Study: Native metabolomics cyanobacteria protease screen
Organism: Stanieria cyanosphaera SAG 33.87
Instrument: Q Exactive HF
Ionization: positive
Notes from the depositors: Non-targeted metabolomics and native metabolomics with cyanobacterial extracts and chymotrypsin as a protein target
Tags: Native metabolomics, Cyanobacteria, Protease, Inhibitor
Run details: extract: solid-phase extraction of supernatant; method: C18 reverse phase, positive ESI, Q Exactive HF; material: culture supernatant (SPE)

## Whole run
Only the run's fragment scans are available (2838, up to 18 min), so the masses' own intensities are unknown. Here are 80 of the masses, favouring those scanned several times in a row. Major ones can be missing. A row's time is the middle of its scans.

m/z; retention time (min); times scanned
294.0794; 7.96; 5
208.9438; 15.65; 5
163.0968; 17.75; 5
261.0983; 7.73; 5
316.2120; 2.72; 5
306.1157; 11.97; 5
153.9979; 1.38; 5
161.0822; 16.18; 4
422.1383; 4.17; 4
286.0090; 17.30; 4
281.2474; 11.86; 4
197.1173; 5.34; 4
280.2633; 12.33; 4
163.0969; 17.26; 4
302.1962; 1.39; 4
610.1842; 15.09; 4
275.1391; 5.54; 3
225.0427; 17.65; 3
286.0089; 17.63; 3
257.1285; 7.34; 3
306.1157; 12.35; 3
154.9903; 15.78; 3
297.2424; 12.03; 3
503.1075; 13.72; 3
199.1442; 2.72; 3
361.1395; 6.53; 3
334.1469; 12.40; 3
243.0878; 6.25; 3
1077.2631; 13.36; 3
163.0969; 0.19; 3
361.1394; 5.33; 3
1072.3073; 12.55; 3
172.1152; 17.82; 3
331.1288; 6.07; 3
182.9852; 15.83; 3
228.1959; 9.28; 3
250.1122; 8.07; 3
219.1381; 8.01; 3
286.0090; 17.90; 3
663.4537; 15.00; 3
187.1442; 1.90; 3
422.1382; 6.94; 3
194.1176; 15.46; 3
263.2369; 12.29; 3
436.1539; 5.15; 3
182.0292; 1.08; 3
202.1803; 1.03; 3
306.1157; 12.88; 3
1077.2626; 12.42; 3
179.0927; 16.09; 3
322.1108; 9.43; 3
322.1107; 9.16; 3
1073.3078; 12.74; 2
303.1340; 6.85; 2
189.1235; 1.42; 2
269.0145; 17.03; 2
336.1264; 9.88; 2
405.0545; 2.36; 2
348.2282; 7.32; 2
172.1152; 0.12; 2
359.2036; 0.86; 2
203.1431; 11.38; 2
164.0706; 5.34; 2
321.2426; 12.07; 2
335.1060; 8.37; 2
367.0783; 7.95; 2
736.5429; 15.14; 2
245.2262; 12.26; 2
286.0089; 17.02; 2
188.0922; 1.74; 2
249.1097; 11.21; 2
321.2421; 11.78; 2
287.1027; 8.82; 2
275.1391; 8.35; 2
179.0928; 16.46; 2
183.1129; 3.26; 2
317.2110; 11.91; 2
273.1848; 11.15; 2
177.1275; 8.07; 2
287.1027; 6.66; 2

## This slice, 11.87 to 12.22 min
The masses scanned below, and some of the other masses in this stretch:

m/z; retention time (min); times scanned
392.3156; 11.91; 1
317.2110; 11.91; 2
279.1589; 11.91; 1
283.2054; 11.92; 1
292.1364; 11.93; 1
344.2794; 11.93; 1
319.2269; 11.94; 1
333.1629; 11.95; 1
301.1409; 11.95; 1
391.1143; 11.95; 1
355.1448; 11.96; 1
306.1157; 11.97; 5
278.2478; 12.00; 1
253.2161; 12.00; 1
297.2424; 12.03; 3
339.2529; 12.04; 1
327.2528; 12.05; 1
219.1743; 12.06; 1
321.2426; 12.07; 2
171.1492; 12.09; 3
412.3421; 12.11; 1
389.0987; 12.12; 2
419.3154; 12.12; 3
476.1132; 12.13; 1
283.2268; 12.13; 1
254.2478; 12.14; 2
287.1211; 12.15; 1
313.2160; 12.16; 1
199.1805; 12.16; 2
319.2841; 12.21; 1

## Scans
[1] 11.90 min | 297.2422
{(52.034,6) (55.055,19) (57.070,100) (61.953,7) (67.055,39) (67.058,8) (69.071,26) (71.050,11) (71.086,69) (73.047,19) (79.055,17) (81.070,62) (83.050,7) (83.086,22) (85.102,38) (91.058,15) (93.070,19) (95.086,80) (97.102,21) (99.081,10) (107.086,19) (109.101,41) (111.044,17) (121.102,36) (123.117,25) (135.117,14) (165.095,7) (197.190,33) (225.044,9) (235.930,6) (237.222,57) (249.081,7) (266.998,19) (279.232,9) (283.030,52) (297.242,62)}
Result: Composition C18H33O3+; not identified further. Estimated probability 1.00.
Annotated peaks:
55.055: C4H7+
57.070: C4H9+
67.055: C5H7+
69.071: C5H9+
71.050: C4H7O+
71.086: C5H11+
79.055: C6H7+
81.070: C6H9+
83.050: C5H7O+
83.086: C6H11+
85.102: C6H13+
93.070: C7H9+
95.086: C7H11+
97.102: C7H13+
99.081: C6H11O+
107.086: C8H11+
109.101: C8H13+
111.044: C6H7O2+
121.102: C9H13+
123.117: C9H15+
135.117: C10H15+
197.190: C13H25O+
237.222: C16H29O+ (loss of C2H4O2)
279.232: C18H31O2+ (loss of H2O)
297.242: C18H33O3+ (precursor)

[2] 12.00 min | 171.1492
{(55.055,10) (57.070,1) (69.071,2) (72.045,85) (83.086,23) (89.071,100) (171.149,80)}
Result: Likely formula C9H18N2O ([M+H]+, ion C9H19N2O+). Estimated probability 0.91.
Possible structures for C9H18N2O [M+H]+ (probability):
3-Cyclohexyl-1,1-dimethylurea, CN(C)C(=O)NC1CCCCC1, p=28%
not listed, p=72%
Annotated peaks:
55.055: C4H7+
72.045: C3H6NO+ (loss of C6H13N)
83.086: C6H11+ (loss of C3H8N2O)
89.071: C3H9N2O+ (loss of C6H10)
171.149: C9H19N2O+ (precursor)

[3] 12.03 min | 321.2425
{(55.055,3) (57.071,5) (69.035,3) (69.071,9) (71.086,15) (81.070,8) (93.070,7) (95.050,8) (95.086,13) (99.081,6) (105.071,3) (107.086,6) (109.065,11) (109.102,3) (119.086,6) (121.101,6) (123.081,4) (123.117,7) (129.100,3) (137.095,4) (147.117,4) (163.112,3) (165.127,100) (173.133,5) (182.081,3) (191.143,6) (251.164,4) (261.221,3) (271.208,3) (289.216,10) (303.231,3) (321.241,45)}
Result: Composition C20H33O3+; not identified further. Estimated probability 0.92.
Annotated peaks:
57.071: C4H9+
69.071: C5H9+
71.086: C5H11+
81.070: C6H9+
93.070: C7H9+
95.050: C6H7O+
95.086: C7H11+
99.081: C6H11O+
107.086: C8H11+
109.065: C7H9O+
119.086: C9H11+
121.101: C9H13+
123.117: C9H15+
165.127: C11H17O+
173.133: C13H17+
191.143: C13H19O+
321.241: C20H33O3+ (precursor)

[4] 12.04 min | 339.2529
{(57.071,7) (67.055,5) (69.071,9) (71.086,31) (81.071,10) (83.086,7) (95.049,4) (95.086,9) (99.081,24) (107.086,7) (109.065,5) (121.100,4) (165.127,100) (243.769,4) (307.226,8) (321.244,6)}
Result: Composition C20H35O4+; not identified further. Estimated probability 1.00.
Annotated peaks:
57.071: C4H9+
67.055: C5H7+
69.071: C5H9+
71.086: C5H11+
81.071: C6H9+
83.086: C6H11+
95.049: C6H7O+
95.086: C7H11+
99.081: C6H11O+
107.086: C8H11+
109.065: C7H9O+
165.127: C11H17O+
321.244: C20H33O3+ (loss of H2O)

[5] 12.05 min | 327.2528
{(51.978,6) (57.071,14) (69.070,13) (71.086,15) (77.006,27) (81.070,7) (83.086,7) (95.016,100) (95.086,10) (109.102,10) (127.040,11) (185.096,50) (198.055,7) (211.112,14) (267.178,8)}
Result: Tentative composition C19H35O4+. A better scan would help confirm this. Much of the strong signal is not assigned to this ion.

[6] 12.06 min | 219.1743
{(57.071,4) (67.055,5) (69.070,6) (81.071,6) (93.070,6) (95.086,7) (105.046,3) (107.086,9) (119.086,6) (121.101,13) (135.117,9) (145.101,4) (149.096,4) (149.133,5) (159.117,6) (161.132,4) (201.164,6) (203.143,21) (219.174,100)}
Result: Composition C15H23O+; not identified further. Estimated probability 1.00. Class: Prenol lipids.
Annotated peaks:
57.071: C4H9+
67.055: C5H7+
69.070: C5H9+
81.071: C6H9+
93.070: C7H9+
95.086: C7H11+
107.086: C8H11+
119.086: C9H11+
121.101: C9H13+ (loss of C6H10O)
135.117: C10H15+ (loss of C5H8O)
145.101: C11H13+ (loss of C4H10O)
149.096: C10H13O+ (loss of C5H10)
149.133: C11H17+ (loss of C4H6O)
159.117: C12H15+ (loss of C3H8O)
201.164: C15H21+ (loss of H2O)
203.143: C14H19O+ (loss of CH4)
219.174: C15H23O+ (precursor)

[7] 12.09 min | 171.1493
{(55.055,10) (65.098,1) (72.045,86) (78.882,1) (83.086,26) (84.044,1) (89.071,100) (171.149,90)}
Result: Likely formula C9H18N2O ([M+H]+, ion C9H19N2O+). Estimated probability 0.91.
Possible structures for C9H18N2O [M+H]+ (probability):
3-Cyclohexyl-1,1-dimethylurea, CN(C)C(=O)NC1CCCCC1, p=28%
not listed, p=72%
Annotated peaks:
55.055: C4H7+
72.045: C3H6NO+ (loss of C6H13N)
83.086: C6H11+ (loss of C3H8N2O)
89.071: C3H9N2O+ (loss of C6H10)
171.149: C9H19N2O+ (precursor)

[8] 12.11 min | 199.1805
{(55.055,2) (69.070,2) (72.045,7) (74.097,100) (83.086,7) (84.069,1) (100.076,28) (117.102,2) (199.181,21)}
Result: Likely formula C11H22N2O ([M+H]+, ion C11H23N2O+). Estimated probability 0.96. Class: Organic carbonic acids and derivatives.
Possible structures for C11H22N2O [M+H]+ (probability):
3-cyclohexyl-1,1-diethylurea, CCN(CC)C(=O)NC1CCCCC1, p=20%
not listed, p=80%
Annotated peaks:
72.045: C3H6NO+
74.097: C4H12N+
83.086: C6H11+
100.076: C5H10NO+ (loss of C6H13N)
199.181: C11H23N2O+ (precursor)

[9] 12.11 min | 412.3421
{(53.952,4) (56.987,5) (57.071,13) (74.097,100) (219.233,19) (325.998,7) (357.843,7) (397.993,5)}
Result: Composition C24H46NO4+; not identified further. Estimated probability 0.93.
Annotated peaks:
57.071: C4H9+
74.097: C4H12N+

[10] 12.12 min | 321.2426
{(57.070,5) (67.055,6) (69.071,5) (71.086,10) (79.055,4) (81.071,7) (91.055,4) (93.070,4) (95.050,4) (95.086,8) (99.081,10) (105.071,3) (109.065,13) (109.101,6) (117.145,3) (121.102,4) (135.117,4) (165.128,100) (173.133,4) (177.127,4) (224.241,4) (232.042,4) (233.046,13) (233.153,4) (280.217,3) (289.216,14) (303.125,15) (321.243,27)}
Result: Composition C20H33O3+; not identified further. Estimated probability 0.92.
Possible structures (probability):
methyl (E)-9-(3-methyl-5-pentylfuran-2-yl)non-8-enoate, CCCCCc1cc(C)c(C=CCCCCCCC(=O)OC)o1 as [M+H]+, p=27%
methyl 9-hydroxy-9-(3-methyl-5-pentylfuran-2-yl)nonanoate, CCCCCc1cc(C)c(C(O)CCCCCCCC(=O)OC)o1 as [M+H-H2O]+, p=6%
not listed, p=67%
Annotated peaks:
57.070: C4H9+
67.055: C5H7+
69.071: C5H9+
71.086: C5H11+
79.055: C6H7+
81.071: C6H9+
91.055: C7H7+
95.050: C6H7O+
95.086: C7H11+
99.081: C6H11O+
109.065: C7H9O+
109.101: C8H13+
121.102: C9H13+
135.117: C10H15+
165.128: C11H17O+
177.127: C12H17O+
289.216: C19H29O2+ (loss of CH4O)
321.243: C20H33O3+ (precursor)

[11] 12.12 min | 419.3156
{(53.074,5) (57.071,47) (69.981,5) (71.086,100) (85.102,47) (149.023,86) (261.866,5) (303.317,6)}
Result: By mass alone: 85.102 C6H13+, 71.086 C5H11+. No confident formula. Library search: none.

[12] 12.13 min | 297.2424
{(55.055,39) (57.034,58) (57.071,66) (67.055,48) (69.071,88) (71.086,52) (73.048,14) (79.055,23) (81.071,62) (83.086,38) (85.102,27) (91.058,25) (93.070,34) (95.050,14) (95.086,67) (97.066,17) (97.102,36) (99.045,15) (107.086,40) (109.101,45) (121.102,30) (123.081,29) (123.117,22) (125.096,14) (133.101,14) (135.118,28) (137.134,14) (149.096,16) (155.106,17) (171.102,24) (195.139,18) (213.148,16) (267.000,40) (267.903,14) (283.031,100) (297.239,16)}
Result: Composition C18H33O3+; not identified further. Estimated probability 1.00.
Annotated peaks:
55.055: C4H7+
57.034: C3H5O+
57.071: C4H9+
67.055: C5H7+
69.071: C5H9+
71.086: C5H11+
79.055: C6H7+
81.071: C6H9+
83.086: C6H11+
85.102: C6H13+
93.070: C7H9+
95.050: C6H7O+
95.086: C7H11+
97.066: C6H9O+
97.102: C7H13+
99.045: C5H7O2+
107.086: C8H11+
109.101: C8H13+
121.102: C9H13+
123.081: C8H11O+
123.117: C9H15+
125.096: C8H13O+
133.101: C10H13+
135.118: C10H15+
137.134: C10H17+
149.096: C10H13O+
155.106: C9H15O2+
171.102: C9H15O3+
195.139: C12H19O2+

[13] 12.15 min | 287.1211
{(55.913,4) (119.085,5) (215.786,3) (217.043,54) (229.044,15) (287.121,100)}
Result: Likely formula C16H18N2OS ([M+H]+, ion C16H19N2OS+). Estimated probability 0.88.
Annotated peaks:
119.085: C9H11+
217.043: C11H9N2OS+ (loss of C5H10)
229.044: C12H9N2OS+ (loss of C4H10)
287.121: C16H19N2OS+ (precursor)

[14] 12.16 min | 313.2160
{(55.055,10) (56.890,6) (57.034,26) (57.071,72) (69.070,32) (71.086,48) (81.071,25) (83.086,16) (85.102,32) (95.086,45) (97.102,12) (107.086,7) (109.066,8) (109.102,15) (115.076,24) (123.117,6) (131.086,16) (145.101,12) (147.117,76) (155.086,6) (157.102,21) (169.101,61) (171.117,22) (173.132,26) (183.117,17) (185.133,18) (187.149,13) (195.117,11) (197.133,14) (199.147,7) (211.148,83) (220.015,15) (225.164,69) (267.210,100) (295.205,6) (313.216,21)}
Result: Composition C21H29O2+; not identified further. Estimated probability 1.00. Class: Prenol lipids.
Annotated peaks:
55.055: C4H7+
57.034: C3H5O+
57.071: C4H9+
69.070: C5H9+
71.086: C5H11+
81.071: C6H9+
83.086: C6H11+
85.102: C6H13+
95.086: C7H11+
97.102: C7H13+
107.086: C8H11+
109.066: C7H9O+
109.102: C8H13+
115.076: C6H11O2+
123.117: C9H15+
131.086: C10H11+
145.101: C11H13+
147.117: C11H15+
155.086: C12H11+
157.102: C12H13+
169.101: C13H13+
171.117: C13H15+
173.132: C13H17+
183.117: C14H15+
185.133: C14H17+
187.149: C14H19+
195.117: C15H15+
197.133: C15H17+
211.148: C16H19+
225.164: C17H21+ (loss of C4H8O2)
313.216: C21H29O2+ (precursor)

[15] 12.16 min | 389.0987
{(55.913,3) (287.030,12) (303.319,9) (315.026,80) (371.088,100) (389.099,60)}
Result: Neutral losses: H2O to 371.088. Tentative formulas, best first: C18H17N2O8+ 0.46. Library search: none.

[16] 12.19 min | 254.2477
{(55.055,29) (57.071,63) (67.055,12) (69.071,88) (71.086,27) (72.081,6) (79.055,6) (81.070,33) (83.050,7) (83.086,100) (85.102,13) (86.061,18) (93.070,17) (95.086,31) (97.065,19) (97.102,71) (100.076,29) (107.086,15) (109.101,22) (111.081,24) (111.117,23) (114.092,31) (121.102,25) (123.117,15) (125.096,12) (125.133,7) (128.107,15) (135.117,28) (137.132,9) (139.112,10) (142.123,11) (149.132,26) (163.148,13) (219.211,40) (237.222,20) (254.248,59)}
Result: Likely formula C16H31NO ([M+H]+, ion C16H32NO+). Estimated probability 0.75. Class: Fatty Acyls.
Annotated peaks:
55.055: C4H7+
57.071: C4H9+
67.055: C5H7+
69.071: C5H9+
71.086: C5H11+
72.081: C4H10N+
79.055: C6H7+
81.070: C6H9+
83.050: C5H7O+
83.086: C6H11+
85.102: C6H13+
86.061: C4H8NO+
93.070: C7H9+
95.086: C7H11+
97.065: C6H9O+
97.102: C7H13+
100.076: C5H10NO+
107.086: C8H11+
109.101: C8H13+
111.081: C7H11O+
111.117: C8H15+
114.092: C6H12NO+
121.102: C9H13+
123.117: C9H15+
125.096: C8H13O+
125.133: C9H17+
128.107: C7H14NO+
135.117: C10H15+
137.132: C10H17+
139.112: C9H15O+
142.123: C8H16NO+
219.211: C16H27+ (loss of H2O + NH3)
237.222: C16H29O+ (loss of NH3)
254.248: C16H32NO+ (precursor)

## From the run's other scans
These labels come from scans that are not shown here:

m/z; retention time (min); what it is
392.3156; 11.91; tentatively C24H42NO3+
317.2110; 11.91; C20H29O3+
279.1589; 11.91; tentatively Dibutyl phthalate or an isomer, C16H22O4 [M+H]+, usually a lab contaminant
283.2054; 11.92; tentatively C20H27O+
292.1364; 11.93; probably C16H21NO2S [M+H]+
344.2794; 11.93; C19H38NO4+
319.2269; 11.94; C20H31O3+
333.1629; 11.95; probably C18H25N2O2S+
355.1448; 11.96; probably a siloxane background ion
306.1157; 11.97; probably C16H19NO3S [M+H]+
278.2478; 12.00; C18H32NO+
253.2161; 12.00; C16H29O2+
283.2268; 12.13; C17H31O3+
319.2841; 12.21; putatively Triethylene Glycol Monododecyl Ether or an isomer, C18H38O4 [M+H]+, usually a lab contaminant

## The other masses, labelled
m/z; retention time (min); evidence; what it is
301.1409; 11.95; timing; probably [M+Na]+ of the molecule that gives 279.1589 (tentatively Dibutyl phthalate or an isomer), usually a lab contaminant
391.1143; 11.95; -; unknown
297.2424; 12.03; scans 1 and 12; C18H33O3+
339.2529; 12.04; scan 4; C20H35O4+
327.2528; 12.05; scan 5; tentatively C19H35O4+ (the spectrum may be mixed)
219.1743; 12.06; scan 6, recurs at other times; C15H23O+ (perhaps background, or a peak's tail)
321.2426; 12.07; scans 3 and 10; C20H33O3+
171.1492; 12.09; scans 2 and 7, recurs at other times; probably C9H18N2O [M+H]+ (perhaps background, or a peak's tail)
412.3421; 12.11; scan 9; C24H46NO4+
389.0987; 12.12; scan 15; unknown
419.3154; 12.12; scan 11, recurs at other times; unknown (perhaps background, or a peak's tail)
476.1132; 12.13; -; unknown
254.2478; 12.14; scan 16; probably C16H31NO [M+H]+
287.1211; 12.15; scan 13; probably C16H18N2OS [M+H]+
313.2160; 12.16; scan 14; C21H29O2+
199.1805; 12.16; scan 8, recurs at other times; probably C11H22N2O [M+H]+ (perhaps background, or a peak's tail)

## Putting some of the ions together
- At 11.91 min, 2 masses probably come from one molecule, tentatively Dibutyl phthalate or an isomer (C16H22O4), usually a lab contaminant: 279.1589 [M+H]+ and 301.1409 [M+Na]+.